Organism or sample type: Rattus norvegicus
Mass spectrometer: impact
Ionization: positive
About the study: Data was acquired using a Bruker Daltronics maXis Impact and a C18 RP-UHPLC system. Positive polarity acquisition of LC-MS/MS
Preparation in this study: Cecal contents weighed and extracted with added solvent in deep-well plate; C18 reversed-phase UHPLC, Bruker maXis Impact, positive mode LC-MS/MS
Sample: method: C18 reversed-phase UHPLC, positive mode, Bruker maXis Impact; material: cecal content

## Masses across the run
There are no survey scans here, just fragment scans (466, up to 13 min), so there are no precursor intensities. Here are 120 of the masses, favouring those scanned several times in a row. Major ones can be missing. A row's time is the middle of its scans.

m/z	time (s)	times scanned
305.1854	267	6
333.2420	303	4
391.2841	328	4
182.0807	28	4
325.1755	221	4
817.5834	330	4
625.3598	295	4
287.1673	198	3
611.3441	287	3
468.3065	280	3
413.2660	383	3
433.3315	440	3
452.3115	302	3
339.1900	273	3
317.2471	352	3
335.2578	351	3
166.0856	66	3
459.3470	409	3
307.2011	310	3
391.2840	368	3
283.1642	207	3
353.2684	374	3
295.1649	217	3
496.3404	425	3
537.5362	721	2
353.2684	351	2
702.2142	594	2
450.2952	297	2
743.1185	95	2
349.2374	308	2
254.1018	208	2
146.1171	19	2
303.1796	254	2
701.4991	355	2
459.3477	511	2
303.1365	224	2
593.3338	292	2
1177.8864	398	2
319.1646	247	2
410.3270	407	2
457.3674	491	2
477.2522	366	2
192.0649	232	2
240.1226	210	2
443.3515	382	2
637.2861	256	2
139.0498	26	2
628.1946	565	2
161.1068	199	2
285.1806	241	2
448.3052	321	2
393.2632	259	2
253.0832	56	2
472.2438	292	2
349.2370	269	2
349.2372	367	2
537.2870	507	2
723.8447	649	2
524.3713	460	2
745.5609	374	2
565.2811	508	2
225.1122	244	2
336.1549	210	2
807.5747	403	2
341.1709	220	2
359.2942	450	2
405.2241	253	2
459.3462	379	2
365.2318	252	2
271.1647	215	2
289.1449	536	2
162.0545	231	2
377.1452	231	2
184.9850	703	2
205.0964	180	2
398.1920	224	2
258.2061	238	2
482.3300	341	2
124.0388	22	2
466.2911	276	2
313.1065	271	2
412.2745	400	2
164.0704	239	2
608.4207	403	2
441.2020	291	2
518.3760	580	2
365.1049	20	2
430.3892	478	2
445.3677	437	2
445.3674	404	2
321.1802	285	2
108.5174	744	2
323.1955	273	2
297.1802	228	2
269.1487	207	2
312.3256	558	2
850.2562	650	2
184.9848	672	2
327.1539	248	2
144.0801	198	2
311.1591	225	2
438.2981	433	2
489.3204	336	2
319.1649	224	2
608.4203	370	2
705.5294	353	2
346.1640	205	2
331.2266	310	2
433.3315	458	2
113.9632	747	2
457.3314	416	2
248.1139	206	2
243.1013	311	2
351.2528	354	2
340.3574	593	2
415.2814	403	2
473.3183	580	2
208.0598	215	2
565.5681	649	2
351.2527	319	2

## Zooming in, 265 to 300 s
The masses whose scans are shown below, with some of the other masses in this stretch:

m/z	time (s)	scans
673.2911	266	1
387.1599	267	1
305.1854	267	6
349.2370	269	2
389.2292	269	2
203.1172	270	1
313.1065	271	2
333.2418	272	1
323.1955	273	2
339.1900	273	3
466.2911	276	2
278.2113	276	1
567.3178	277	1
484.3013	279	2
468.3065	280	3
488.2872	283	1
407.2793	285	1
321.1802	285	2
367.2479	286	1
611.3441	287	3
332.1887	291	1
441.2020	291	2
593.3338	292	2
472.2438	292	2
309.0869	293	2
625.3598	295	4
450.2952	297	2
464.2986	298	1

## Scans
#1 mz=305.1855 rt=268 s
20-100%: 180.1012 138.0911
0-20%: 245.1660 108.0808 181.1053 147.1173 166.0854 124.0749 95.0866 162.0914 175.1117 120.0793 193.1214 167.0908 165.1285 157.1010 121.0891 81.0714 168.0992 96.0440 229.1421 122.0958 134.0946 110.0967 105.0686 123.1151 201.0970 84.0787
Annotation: The ion is C17H25N2O3+.
Fragment ions: m/z 193.1214 C12H17O2+ | m/z 180.1012 C10H14NO2+ | m/z 175.1117 C12H15O+ | m/z 166.0854 C9H12NO2+ | m/z 162.0914 C10H12NO+ | m/z 157.1010 C12H13+ | m/z 138.0911 C8H12NO+ | m/z 124.0749 C7H10NO+ | m/z 108.0808 C7H10N+

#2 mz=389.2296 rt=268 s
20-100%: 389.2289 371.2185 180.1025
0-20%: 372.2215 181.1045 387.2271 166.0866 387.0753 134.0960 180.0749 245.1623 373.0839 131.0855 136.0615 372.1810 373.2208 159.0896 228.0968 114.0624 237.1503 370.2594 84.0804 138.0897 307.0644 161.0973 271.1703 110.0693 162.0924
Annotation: Likely Arbaprostil, CCCCCC(C)(O)C=CC1C(O)CC(=O)C1CC=CCCCC(=O)O (C21H34O5, [M+Na]+). Likely class: Fatty Acyls.
Fragment ions: m/z 389.2289 C21H34NaO5+ precursor | m/z 371.2185 C21H32NaO4+ (H2O lost)
Ranked candidates for C21H34O5 [M+Na]+: Arbaprostil, CCCCCC(C)(O)C=CC1C(O)CC(=O)C1CC=CCCCC(=O)O, p=72% | not listed, p=28%

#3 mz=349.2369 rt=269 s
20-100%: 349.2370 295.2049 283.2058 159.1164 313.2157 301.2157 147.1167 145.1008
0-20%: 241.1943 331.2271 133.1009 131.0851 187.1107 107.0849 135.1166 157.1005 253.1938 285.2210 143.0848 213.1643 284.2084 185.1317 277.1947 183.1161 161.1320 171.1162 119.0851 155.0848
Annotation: [M+H]+ of C21H32O4; best candidate, uncertain: Alfadolone, CC12CC(=O)C3C(CCC4CC(O)CCC43C)C1CCC2C(=O)CO. Likely class: Steroids and steroid derivatives.
Fragment ions: m/z 349.2370 C21H33O4+ precursor | m/z 331.2271 C21H31O3+ (H2O lost) | m/z 313.2157 C21H29O2+ (2 H2O lost) | m/z 301.2157 C20H29O2+ (CH4O2 lost) | m/z 295.2049 C21H27O+ (3 H2O lost) | m/z 285.2210 C20H29O+ (CH2O2 + H2O lost) | m/z 283.2058 C20H27O+ | m/z 277.1947 C21H25+ | m/z 253.1938 C19H25+ | m/z 241.1943 C18H25+ | m/z 213.1643 C16H21+ | m/z 187.1107 C13H15O+ | m/z 185.1317 C14H17+ | m/z 183.1161 C14H15+ | m/z 171.1162 C13H15+ | m/z 161.1320 C12H17+ | m/z 159.1164 C12H15+ | m/z 157.1005 C12H13+ | m/z 155.0848 C12H11+ | m/z 147.1167 C11H15+ | m/z 145.1008 C11H13+ | m/z 143.0848 C11H11+ | m/z 135.1166 C10H15+ | m/z 133.1009 C10H13+ | m/z 131.0851 C10H11+ | m/z 119.0851 C9H11+ | m/z 107.0849 C8H11+
Ranked candidates for C21H32O4 [M+H]+: Alfadolone, CC12CC(=O)C3C(CCC4CC(O)CCC43C)C1CCC2C(=O)CO, p=60% | CC(=O)C1(O)CCC2C3CCC4CC(O)CCC4(C)C3C(=O)CC21C, p=7% | CC12CCCCC1CCC1C2C2CC3(C(O)O2)C(C(=O)CO)CCC13, p=5% | CC12CCC(O)CC1CCC1C2C(=O)CC2(C)C1CCC(=O)C2(C)O, p=4% | not listed, p=24%

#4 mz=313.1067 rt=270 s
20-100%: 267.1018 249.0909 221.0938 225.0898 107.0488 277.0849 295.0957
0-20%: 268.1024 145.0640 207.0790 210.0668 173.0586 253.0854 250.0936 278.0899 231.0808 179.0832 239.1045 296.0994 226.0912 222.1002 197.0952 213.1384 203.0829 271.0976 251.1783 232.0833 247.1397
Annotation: Likely formula C18H16O5 ([M+H]+, ion C18H17O5+).
Fragment ions: m/z 295.0957 C18H15O4+ (H2O lost) | m/z 277.0849 C18H13O3+ (2 H2O lost) | m/z 267.1018 C17H15O3+ (CH2O2 lost) | m/z 253.0854 C16H13O3+ (C2H4O2 lost) | m/z 249.0909 C17H13O2+ (CH2O2 + H2O lost) | m/z 239.1045 C16H15O2+ (C2H2O3 lost) | m/z 231.0808 C17H11O+ | m/z 225.0898 C15H13O2+ (C3H4O3 lost) | m/z 210.0668 C14H10O2+• | m/z 207.0790 C15H11O+ | m/z 197.0952 C14H13O+ | m/z 173.0586 C11H9O2+ | m/z 145.0640 C10H9O+ | m/z 107.0488 C7H7O+

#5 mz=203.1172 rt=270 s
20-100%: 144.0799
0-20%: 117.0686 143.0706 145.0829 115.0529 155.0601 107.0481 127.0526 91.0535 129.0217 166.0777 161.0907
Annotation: Neutral formula C12H14N2O ([M+H]+); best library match N-Acetyltryptamine, SMILES CC(=O)NCCc1c[nH]c2ccccc12. No standard was run, so an isomer is possible. Class: Indoles and derivatives.
Fragment ions: m/z 155.0601 C10H7N2+ | m/z 144.0799 C10H10N+ (piece *CCc1c[nH]c2ccccc12) | m/z 117.0686 C9H9+ (C3H6N2O lost) | m/z 115.0529 C9H7+ (C3H8N2O lost) | m/z 91.0535 C7H7+

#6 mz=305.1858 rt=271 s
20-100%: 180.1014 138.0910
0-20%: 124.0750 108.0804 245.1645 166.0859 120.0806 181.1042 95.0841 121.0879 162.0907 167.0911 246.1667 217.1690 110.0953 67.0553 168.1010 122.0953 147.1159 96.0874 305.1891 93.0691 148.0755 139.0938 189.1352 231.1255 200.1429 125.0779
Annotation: The ion is C17H25N2O3+.
Fragment ions: m/z 245.1645 C15H21N2O+ (C2H4O2 lost) | m/z 180.1014 C10H14NO2+ | m/z 166.0859 C9H12NO2+ | m/z 162.0907 C10H12NO+ | m/z 138.0910 C8H12NO+ | m/z 124.0750 C7H10NO+ | m/z 120.0806 C8H10N+ | m/z 108.0804 C7H10N+

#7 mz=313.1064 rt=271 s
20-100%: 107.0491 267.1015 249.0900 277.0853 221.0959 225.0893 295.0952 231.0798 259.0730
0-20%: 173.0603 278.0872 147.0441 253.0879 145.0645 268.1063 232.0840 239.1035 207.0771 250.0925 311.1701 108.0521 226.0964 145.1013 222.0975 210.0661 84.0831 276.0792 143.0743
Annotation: Likely formula C18H16O5 ([M+H]+, ion C18H17O5+).
Fragment ions: m/z 295.0952 C18H15O4+ (H2O lost) | m/z 277.0853 C18H13O3+ (2 H2O lost) | m/z 267.1015 C17H15O3+ (CH2O2 lost) | m/z 259.0730 C18H11O2+ (3 H2O lost) | m/z 249.0900 C17H13O2+ (CH2O2 + H2O lost) | m/z 231.0798 C17H11O+ | m/z 225.0893 C15H13O2+ (C3H4O3 lost) | m/z 221.0959 C16H13O+ (C2H4O4 lost) | m/z 147.0441 C9H7O2+ | m/z 145.1013 C11H13+ | m/z 145.0645 C10H9O+ | m/z 107.0491 C7H7O+

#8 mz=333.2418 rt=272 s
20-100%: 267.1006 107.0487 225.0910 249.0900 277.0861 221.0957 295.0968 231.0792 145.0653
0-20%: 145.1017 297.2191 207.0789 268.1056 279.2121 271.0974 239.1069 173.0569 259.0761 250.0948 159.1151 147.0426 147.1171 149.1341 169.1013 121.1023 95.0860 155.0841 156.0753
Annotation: Ion formula probably C21H33O3+. The call may need more than this one scan. Some main peaks are unassigned, so the spectrum may be mixed.

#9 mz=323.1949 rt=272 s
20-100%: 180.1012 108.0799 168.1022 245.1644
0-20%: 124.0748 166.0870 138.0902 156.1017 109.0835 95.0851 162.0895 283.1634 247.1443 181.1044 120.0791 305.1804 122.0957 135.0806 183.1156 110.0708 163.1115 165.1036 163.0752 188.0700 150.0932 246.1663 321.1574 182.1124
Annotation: Ion formula probably C17H27N2O4+.
Fragment ions: m/z 283.1634 C14H23N2O4+ (C3H4 lost) | m/z 247.1443 C14H19N2O2+ (C3H8O2 lost) | m/z 245.1644 C15H21N2O+ (C2H6O3 lost) | m/z 183.1156 C14H15+ | m/z 180.1012 C10H14NO2+ | m/z 168.1022 C9H14NO2+ | m/z 163.1115 C11H15O+ | m/z 163.0752 C10H11O2+ | m/z 156.1017 C8H14NO2+ | m/z 138.0902 C8H12NO+ | m/z 135.0806 C9H11O+ | m/z 124.0748 C7H10NO+ | m/z 122.0957 C8H12N+ | m/z 108.0799 C7H10N+ | m/z 95.0851 C7H11+

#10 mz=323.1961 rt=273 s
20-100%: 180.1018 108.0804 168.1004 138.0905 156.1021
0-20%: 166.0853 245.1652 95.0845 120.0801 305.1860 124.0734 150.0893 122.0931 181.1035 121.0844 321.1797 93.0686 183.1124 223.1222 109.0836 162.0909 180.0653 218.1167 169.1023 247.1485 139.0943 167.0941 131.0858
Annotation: Ion formula probably C17H27N2O4+.
Fragment ions: m/z 305.1860 C17H25N2O3+ (H2O lost) | m/z 245.1652 C15H21N2O+ (C2H6O3 lost) | m/z 223.1222 C15H15N2+ | m/z 218.1167 C13H16NO2+ | m/z 183.1124 C9H15N2O2+ | m/z 180.1018 C10H14NO2+ | m/z 180.0653 C9H10NO3+ | m/z 168.1004 C9H14NO2+ | m/z 166.0853 C9H12NO2+ | m/z 162.0909 C10H12NO+ | m/z 156.1021 C8H14NO2+ | m/z 138.0905 C8H12NO+ | m/z 131.0858 C10H11+ | m/z 120.0801 C8H10N+ | m/z 108.0804 C7H10N+ | m/z 95.0845 C7H11+ | m/z 93.0686 C7H9+

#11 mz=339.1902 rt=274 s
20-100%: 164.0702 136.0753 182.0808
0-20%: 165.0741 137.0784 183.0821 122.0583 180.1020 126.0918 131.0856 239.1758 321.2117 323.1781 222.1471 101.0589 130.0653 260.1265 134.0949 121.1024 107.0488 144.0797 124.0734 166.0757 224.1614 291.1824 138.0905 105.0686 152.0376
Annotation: Tentative formulas, best first: C17H27N2O5+, score 0.20. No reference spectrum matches.

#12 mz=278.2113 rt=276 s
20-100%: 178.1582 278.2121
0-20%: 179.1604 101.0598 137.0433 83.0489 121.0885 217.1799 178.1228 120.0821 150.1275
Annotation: The ion is C17H28NO2+.
Fragment ions: m/z 278.2121 C17H28NO2+ precursor | m/z 178.1582 C12H20N+ | m/z 101.0598 C5H9O2+

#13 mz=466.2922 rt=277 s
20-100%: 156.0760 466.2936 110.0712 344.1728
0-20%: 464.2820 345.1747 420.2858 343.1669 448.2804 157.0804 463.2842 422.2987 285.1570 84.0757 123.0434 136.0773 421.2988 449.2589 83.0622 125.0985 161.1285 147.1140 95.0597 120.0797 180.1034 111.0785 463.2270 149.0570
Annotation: Mass differences fit CH2O2 to 420.2858. By mass alone: 156.0760 C6H10N3O2+. Formula: undetermined. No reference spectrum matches.

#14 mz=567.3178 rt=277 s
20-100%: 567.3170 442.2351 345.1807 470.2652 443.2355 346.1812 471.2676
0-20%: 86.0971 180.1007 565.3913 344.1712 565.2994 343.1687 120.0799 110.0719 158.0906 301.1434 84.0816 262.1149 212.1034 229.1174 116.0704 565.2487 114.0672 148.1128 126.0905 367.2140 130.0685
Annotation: By mass alone: 120.0799 C8H10N+, 116.0704 C5H10NO2+. Formula: undetermined. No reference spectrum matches.

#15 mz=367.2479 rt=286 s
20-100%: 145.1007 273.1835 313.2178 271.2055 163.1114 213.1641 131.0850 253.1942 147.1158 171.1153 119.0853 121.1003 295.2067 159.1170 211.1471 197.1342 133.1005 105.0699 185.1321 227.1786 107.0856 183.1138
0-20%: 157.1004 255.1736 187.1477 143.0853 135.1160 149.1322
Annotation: Likely formula C21H34O5 ([M+H]+, ion C21H35O5+). Likely class: Steroids and steroid derivatives.
Fragment ions: m/z 273.1835 C18H25O2+ | m/z 271.2055 C19H27O+ | m/z 255.1736 C18H23O+ | m/z 253.1942 C19H25+ | m/z 187.1477 C14H19+ | m/z 185.1321 C14H17+ | m/z 171.1153 C13H15+ | m/z 163.1114 C11H15O+ | m/z 159.1170 C12H15+ | m/z 157.1004 C12H13+ | m/z 149.1322 C11H17+ | m/z 147.1158 C11H15+ | m/z 145.1007 C11H13+ | m/z 143.0853 C11H11+ | m/z 135.1160 C10H15+ | m/z 133.1005 C10H13+ | m/z 131.0850 C10H11+ | m/z 121.1003 C9H13+ | m/z 119.0853 C9H11+ | m/z 107.0856 C8H11+ | m/z 105.0699 C8H9+
Ranked candidates for C21H34O5 [M+H]+: CC12CCC(O)CC1CCC1C2C(O)CC2(C)C1CCC2(O)C(=O)CO, p=28% | CC(=O)C1C(O)CC2C3CC(O)C4(O)CC(O)CCC4(C)C3CCC21C, p=4% | CC(=O)C1(O)C(O)CC2C3CC(O)C4CC(O)CCC4(C)C3CCC21C (in silico), p=3% | not listed, p=65%

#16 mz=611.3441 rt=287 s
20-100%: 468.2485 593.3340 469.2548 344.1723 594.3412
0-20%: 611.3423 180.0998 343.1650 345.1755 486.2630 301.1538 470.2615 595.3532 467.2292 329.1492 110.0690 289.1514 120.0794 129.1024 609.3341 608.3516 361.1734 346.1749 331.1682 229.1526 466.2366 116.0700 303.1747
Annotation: Likely formula C33H46N4O7 ([M+H]+, ion C33H47N4O7+). Likely class: Tetrapyrroles and derivatives.
Fragment ions: m/z 611.3423 C33H47N4O7+ precursor | m/z 594.3412 C33H46N4O6+• | m/z 593.3340 C33H45N4O6+ (H2O lost) | m/z 486.2630 C31H36NO4+ | m/z 470.2615 C26H36N3O5+ | m/z 468.2485 C26H34N3O5+ | m/z 344.1723 C19H24N2O4+• | m/z 343.1650 C19H23N2O4+ | m/z 329.1492 C18H21N2O4+ | m/z 301.1538 C17H21N2O3+ | m/z 180.0998 C8H12N4O+• | m/z 120.0794 C8H10N+
Ranked candidates for C33H46N4O7 [M+H]+: CCC1C(C=C2NC(Cc3[nH]c(CC4NC(=O)C(C(C)O)=C4C)c(C)c3CCC(=O)O)=C(CCC(=O)O)C2C)NC(=O)C1C, p=6% | CC=C1C(O)NC(Cc2[nH]c(C=c3[nH]c(=C(O)C4NC(=O)C(C)C4CC)c(C)c3CCC(=O)O)c(CCC(=O)O)c2C)C1C, p=6% | not listed, p=88%

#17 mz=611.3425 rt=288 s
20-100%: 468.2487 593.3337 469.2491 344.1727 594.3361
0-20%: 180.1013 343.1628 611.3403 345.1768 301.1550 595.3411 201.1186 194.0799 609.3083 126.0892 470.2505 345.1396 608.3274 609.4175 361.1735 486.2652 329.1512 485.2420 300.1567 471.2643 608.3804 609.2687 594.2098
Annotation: Likely formula C33H46N4O7 ([M+H]+, ion C33H47N4O7+). Likely class: Tetrapyrroles and derivatives.
Fragment ions: m/z 611.3403 C33H47N4O7+ precursor | m/z 593.3337 C33H45N4O6+ (H2O lost) | m/z 468.2487 C26H34N3O5+ | m/z 344.1727 C22H22N3O+ | m/z 343.1628 C19H23N2O4+ | m/z 301.1550 C17H21N2O3+ | m/z 194.0799 C10H12NO3+ | m/z 180.1013 C10H14NO2+
Ranked candidates for C33H46N4O7 [M+H]+: CCC1C(C=C2NC(Cc3[nH]c(CC4NC(=O)C(C(C)O)=C4C)c(C)c3CCC(=O)O)=C(CCC(=O)O)C2C)NC(=O)C1C, p=6% | CC=C1C(O)NC(Cc2[nH]c(C=c3[nH]c(=C(O)C4NC(=O)C(C)C4CC)c(C)c3CCC(=O)O)c(CCC(=O)O)c2C)C1C, p=6% | not listed, p=88%

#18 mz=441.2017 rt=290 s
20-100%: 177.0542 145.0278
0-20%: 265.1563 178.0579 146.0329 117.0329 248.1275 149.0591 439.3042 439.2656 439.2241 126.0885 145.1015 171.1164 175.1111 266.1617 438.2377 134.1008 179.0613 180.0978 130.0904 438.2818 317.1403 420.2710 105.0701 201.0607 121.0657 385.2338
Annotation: [M+H]+ of C24H28N2O6. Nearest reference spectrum Diferuloyl putrescine, COc1cc(C=CC(=O)NCCCCNC(=O)C=Cc2ccc(O)c(OC)c2)ccc1O; the fit is partial, so an isomer is as likely. Compound class: Phenols.
Fragment ions: m/z 265.1563 C19H21O+ | m/z 248.1275 C14H18NO3+ | m/z 177.0542 C10H9O3+ | m/z 149.0591 C9H9O2+ | m/z 145.0278 C9H5O2+ | m/z 117.0329 C8H5O+

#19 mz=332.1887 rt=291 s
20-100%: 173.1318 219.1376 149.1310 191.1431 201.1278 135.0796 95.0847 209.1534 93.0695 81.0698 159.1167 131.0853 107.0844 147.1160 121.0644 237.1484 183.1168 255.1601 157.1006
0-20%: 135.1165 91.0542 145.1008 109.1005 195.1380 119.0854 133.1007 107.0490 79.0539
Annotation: The ion is C16H30NO4S+.
Fragment ions: m/z 237.1484 C14H21O3+ | m/z 219.1376 C14H19O2+ | m/z 209.1534 C13H21O2+ | m/z 201.1278 C14H17O+ | m/z 195.1380 C12H19O2+ | m/z 191.1431 C13H19O+ | m/z 183.1168 C14H15+ | m/z 173.1318 C13H17+ | m/z 159.1167 C12H15+ | m/z 157.1006 C12H13+ | m/z 149.1310 C11H17+ | m/z 147.1160 C11H15+ | m/z 145.1008 C11H13+ | m/z 135.1165 C10H15+ | m/z 135.0796 C9H11O+ | m/z 133.1007 C10H13+ | m/z 131.0853 C10H11+ | m/z 121.0644 C8H9O+ | m/z 119.0854 C9H11+ | m/z 109.1005 C8H13+ | m/z 107.0844 C8H11+ | m/z 107.0490 C7H7O+ | m/z 95.0847 C7H11+ | m/z 93.0695 C7H9+ | m/z 91.0542 C7H7+ | m/z 81.0698 C6H9+ | m/z 79.0539 C6H7+

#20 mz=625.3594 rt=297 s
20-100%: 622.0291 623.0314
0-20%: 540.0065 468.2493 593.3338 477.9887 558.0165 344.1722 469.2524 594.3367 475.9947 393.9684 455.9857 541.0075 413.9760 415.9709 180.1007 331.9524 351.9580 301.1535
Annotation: Ion formula probably C34H49N4O7+. A better scan would help confirm this. Some main peaks are unassigned, so the spectrum may be mixed.

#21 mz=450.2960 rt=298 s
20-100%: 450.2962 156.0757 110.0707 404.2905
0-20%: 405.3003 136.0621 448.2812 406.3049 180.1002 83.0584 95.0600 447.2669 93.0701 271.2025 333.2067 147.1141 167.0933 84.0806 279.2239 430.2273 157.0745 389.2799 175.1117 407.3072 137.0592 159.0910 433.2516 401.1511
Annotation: Ion formula probably C24H40N3O5+. A better scan would help confirm this.
Fragment ions: m/z 450.2962 C24H40N3O5+ precursor | m/z 406.3049 C23H40N3O3+ (CO2 lost) | m/z 404.2905 C23H38N3O3+ (CH2O2 lost) | m/z 389.2799 C23H37N2O3+ (CH3NO2 lost) | m/z 180.1002 C10H14NO2+ | m/z 175.1117 C12H15O+ | m/z 159.0910 C10H11N2+ | m/z 157.0745 C10H9N2+ | m/z 156.0757 C6H10N3O2+ | m/z 137.0592 C8H9O2+ | m/z 136.0621 C7H8N2O+• | m/z 110.0707 C5H8N3+ | m/z 95.0600 C5H7N2+ | m/z 93.0701 C7H9+ | m/z 84.0806 C5H10N+

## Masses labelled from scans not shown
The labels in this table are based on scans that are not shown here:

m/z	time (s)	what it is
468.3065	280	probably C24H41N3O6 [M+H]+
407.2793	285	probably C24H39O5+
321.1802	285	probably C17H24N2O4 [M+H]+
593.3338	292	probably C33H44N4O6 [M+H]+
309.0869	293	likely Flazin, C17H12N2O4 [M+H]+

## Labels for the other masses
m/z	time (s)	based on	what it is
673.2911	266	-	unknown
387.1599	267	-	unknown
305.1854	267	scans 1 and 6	C17H25N2O3+
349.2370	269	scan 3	tentatively Alfadolone, C21H32O4 [M+H]+
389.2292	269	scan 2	likely Arbaprostil, C21H34O5 [M+Na]+
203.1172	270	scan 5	putatively N-Acetyltryptamine, C12H14N2O [M+H]+
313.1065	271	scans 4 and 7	probably C18H16O5 [M+H]+
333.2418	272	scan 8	tentatively C21H33O3+ (the spectrum may be mixed)
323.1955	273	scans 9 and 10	tentatively C17H27N2O4+
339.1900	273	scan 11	unknown
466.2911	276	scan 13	unknown
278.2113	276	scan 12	C17H28NO2+
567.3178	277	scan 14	unknown
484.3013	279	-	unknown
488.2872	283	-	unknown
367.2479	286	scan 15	probably C21H34O5 [M+H]+
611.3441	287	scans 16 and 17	probably C33H46N4O7 [M+H]+
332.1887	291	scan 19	C16H30NO4S+
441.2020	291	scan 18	tentatively Diferuloyl putrescine or an isomer, C24H28N2O6 [M+H]+
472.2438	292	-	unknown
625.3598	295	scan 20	tentatively C34H49N4O7+ (the spectrum may be mixed)
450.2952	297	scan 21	tentatively C24H40N3O5+
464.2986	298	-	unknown